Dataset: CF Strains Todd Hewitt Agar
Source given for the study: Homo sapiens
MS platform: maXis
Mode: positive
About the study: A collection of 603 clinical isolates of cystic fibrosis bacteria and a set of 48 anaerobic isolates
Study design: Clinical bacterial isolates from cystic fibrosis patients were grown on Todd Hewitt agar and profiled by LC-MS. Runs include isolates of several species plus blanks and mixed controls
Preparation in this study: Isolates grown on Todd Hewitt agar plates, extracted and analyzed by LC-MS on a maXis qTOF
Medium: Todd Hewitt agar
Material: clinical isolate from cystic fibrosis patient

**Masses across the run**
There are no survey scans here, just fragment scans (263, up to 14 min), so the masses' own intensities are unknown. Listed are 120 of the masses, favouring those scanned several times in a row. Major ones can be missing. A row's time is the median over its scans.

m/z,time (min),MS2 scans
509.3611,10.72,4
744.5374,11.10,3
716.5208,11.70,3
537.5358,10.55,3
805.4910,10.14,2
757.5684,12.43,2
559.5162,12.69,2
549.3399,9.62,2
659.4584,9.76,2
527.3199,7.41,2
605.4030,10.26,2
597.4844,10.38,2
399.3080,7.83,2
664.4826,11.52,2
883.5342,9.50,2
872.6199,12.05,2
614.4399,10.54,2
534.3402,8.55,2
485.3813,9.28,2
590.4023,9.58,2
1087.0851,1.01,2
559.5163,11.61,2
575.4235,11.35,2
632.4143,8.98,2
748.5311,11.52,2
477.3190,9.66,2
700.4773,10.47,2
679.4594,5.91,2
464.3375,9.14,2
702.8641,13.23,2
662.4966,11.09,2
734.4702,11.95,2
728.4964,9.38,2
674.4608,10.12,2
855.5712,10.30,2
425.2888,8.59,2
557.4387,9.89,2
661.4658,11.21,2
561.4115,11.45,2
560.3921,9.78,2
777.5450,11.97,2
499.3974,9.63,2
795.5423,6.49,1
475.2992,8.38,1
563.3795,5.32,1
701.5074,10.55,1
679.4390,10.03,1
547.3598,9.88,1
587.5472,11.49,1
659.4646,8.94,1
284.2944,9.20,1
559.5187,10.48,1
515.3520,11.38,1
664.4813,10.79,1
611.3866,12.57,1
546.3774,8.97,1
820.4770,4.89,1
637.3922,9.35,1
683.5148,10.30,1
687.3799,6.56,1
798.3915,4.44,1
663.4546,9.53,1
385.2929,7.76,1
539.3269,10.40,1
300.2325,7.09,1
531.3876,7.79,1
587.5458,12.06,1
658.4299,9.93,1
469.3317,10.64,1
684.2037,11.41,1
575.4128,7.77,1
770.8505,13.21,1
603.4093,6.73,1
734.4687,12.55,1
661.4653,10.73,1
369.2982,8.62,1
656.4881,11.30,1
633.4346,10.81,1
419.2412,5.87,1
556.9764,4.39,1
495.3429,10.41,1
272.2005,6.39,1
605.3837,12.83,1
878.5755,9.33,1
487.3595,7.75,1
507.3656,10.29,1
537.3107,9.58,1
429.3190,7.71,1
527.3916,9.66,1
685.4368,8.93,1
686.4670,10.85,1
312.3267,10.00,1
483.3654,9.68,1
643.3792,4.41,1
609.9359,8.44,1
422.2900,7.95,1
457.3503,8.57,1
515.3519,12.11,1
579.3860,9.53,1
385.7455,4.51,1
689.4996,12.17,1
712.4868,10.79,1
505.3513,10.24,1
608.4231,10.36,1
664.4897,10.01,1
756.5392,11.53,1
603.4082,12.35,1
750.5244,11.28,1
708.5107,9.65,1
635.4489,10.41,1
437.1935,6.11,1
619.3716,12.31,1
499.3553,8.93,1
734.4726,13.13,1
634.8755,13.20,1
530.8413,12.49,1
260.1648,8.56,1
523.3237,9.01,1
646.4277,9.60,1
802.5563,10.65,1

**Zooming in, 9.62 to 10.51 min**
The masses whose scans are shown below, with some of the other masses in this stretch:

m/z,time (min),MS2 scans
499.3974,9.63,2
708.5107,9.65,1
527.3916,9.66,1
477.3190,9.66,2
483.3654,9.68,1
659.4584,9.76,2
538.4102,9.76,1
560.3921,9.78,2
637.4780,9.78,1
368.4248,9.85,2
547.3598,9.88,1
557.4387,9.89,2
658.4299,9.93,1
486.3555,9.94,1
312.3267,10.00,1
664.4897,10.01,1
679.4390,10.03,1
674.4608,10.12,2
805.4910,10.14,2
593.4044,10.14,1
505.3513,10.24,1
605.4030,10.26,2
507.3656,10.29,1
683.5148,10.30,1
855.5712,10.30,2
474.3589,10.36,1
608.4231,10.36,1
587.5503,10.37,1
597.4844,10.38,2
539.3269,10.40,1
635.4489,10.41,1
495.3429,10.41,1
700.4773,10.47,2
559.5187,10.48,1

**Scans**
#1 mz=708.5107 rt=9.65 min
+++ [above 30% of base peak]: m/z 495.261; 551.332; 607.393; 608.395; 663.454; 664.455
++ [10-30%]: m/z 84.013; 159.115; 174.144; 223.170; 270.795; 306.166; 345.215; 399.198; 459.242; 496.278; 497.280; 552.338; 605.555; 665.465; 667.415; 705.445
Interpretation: Precursor loses C2H7N to 663.454.

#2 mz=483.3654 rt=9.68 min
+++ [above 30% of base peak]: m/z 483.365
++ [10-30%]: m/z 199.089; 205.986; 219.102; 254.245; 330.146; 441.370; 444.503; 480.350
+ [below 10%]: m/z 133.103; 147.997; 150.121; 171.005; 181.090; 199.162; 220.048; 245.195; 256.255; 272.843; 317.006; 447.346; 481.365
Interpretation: Tentative composition C26H52NaO6+. This ion alone may not settle the call.

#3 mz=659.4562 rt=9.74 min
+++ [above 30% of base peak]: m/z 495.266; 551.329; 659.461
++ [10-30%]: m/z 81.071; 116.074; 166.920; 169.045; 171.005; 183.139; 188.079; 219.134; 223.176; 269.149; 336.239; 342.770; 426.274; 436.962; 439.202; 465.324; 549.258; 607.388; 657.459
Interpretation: Ion formula C36H64N2NaO7+; adduct and structure open. This scan alone may not settle the call.

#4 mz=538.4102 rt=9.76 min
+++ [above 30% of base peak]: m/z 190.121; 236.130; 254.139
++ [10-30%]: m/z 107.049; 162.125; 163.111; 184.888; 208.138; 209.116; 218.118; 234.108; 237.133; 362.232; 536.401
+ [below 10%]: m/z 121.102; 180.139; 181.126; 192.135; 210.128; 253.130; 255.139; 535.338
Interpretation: Tentative composition C31H56NO6+.
Peaks:
  107.049 C7H7O+
  163.111 C11H15O+
  180.139 C11H18NO+
  190.121 C12H16NO+
  209.116 C12H17O3+
  210.128 C15H16N+
  218.118 C13H16NO2+
  254.139 C13H20NO4+
  255.139 C17H19O2+
Possible structures for C31H55NO6 [M+H]+ (probability):
  Malyngamide E, CCCCCCCC(C)CC(CC=CCCC(=O)NC(COC)C(O)C1=CC(C)C(O)C(C)(C)C1=O)OC: 0.15
  CCCCCCCC(C)CC(CC=CCCC(=O)NCC(O)(COC)C1=CC(C)C(O)C(C)(C)C1=O)OC: 0.05
  not listed: 0.80

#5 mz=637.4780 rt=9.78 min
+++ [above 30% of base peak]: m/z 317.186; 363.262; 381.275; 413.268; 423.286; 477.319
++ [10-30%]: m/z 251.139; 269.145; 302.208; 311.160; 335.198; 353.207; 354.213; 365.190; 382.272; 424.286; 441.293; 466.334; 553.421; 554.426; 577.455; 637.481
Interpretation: Ion C36H65N2O7+, likely [M+H]+ of C36H64N2O7; structure open. This ion alone may not settle the call.
Peaks:
  251.139 C13H19N2O3+
  311.160 C15H23N2O5+
  335.198 C23H27O2+
  353.207 C18H29N2O5+
  363.262 C21H35N2O3+
  381.275 C21H37N2O4+
  423.286 C23H39N2O5+
  441.293 C23H41N2O6+ (loss of C13H24O)
  477.319 C28H45O6+ (loss of C8H20N2O)
  577.455 C34H61N2O5+ (loss of C2H4O2)
  637.481 C36H65N2O7+ (precursor)

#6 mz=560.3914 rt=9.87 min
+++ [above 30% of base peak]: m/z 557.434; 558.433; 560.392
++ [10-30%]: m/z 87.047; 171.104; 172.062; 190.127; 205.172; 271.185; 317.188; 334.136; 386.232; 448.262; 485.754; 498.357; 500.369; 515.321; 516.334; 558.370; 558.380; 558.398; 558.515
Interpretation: Tentative composition C31H55NNaO6+. This scan alone may not settle the call. Some main peaks are unassigned, so the spectrum may be mixed.

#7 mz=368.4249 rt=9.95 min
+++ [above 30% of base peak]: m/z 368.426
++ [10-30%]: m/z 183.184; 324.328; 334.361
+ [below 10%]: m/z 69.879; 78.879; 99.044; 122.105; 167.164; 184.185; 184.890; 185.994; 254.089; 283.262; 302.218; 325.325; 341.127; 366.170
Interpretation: Tentative composition C25H54N+. This scan alone may not settle the call.

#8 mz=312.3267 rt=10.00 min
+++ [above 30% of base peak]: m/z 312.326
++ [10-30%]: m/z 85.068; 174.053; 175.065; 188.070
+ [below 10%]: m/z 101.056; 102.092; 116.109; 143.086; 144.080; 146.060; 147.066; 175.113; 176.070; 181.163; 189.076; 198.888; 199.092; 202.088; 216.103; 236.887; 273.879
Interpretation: Tentative composition C20H42NO+. This scan alone may not settle the call.

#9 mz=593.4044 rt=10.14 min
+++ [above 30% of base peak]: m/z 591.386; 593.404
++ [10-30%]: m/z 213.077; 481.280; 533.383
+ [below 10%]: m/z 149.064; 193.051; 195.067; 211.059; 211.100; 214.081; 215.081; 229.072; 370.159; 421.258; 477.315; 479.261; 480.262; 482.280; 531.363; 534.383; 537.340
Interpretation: Ion formula C32H58NaO8+; adduct and structure open.

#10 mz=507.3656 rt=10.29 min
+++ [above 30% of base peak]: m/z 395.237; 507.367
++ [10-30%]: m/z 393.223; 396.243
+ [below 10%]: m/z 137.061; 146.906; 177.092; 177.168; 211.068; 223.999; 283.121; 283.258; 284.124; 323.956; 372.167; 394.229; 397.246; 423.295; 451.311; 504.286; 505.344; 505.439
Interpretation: Tentative composition C28H52NaO6+.

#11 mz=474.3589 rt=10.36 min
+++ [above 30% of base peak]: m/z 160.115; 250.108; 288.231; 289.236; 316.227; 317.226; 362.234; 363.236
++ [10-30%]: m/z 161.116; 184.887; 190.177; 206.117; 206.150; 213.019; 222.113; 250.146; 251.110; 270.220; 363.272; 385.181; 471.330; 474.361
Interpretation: Tentative composition C29H48NO4+. Likely class: Piperidines.
Peaks:
  161.116 C8H17O3+
  206.117 C12H16NO2+
  222.113 C12H16NO3+
  250.108 C13H16NO4+
  270.220 C19H28N+
  288.231 C19H30NO+ (loss of C10H18O3)
  289.236 C16H33O4+ (loss of C13H15N)
  316.227 C20H30NO2+ (loss of C9H18O2)
  362.234 C21H32NO4+ (loss of C8H16)
  474.361 C29H48NO4+ (precursor)

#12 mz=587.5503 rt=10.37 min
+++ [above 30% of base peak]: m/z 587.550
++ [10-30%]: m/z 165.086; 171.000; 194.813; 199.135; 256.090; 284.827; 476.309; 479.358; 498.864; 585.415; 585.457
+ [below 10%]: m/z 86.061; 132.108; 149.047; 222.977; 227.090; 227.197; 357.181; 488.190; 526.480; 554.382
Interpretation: Ion formula C36H72N2NaO2+; adduct and structure open. This ion alone may not settle the call.

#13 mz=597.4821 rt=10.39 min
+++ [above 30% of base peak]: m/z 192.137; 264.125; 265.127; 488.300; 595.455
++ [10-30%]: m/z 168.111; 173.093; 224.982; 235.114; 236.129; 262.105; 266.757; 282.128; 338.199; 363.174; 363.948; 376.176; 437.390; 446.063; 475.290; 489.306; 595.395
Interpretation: Tentative composition C34H65N2O6+. This ion alone may not settle the call.

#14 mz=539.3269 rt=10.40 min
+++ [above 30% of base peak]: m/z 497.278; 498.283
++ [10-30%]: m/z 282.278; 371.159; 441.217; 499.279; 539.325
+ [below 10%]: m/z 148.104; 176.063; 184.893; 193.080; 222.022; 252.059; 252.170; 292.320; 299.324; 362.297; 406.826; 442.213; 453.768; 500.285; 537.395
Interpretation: Ion C31H49NaO4P+, likely [M+Na]+ of C31H49O4P; structure open. Likely class: Organic phosphoric acids and derivatives. This ion alone may not settle the call.
Peaks:
  441.217 C24H35NaO4P+ (loss of C7H14)
  497.278 C28H43NaO4P+ (loss of C3H6)
  539.325 C31H49NaO4P+ (precursor)

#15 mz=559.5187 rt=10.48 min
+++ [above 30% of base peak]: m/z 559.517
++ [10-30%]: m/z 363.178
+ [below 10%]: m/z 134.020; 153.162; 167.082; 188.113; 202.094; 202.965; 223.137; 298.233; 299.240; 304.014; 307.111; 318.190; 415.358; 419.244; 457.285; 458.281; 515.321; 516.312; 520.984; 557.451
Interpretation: Tentative composition C34H68N2NaO2+. This ion alone may not settle the call.

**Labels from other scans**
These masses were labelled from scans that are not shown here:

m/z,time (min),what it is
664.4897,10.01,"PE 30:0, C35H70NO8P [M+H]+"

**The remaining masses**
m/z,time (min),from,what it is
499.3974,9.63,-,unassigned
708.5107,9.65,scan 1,unassigned
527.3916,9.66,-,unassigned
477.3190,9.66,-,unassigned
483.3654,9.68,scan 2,tentatively C26H52NaO6+
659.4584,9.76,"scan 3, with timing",probably [M+Na]+ of the molecule that gives 637.4780 (C36H64N2O7)
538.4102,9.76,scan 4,tentatively C31H56NO6+
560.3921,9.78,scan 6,tentatively C31H55NNaO6+ (the spectrum may be mixed)
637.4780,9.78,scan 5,probably C36H64N2O7 [M+H]+
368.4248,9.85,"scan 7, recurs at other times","tentatively C25H54N+ (perhaps background, or a peak's tail)"
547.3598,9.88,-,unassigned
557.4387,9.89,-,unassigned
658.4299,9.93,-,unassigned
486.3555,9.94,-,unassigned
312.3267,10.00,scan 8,tentatively C20H42NO+
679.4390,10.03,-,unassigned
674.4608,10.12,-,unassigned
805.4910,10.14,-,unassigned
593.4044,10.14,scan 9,probably C32H58NaO8+
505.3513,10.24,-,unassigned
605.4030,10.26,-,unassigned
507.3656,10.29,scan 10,tentatively C28H52NaO6+
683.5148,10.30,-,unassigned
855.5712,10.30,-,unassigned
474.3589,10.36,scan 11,tentatively C29H48NO4+
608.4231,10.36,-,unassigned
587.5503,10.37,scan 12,probably C36H72N2NaO2+
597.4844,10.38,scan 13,tentatively C34H65N2O6+
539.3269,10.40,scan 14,probably C31H49O4P [M+Na]+
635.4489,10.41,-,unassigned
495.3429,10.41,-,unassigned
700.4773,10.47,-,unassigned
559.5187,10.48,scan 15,tentatively C34H68N2NaO2+

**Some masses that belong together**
- At 9.78 min, 2 masses probably come from one molecule, C36H64N2O7: 637.4780 [M+H]+ and 659.4584 [M+Na]+.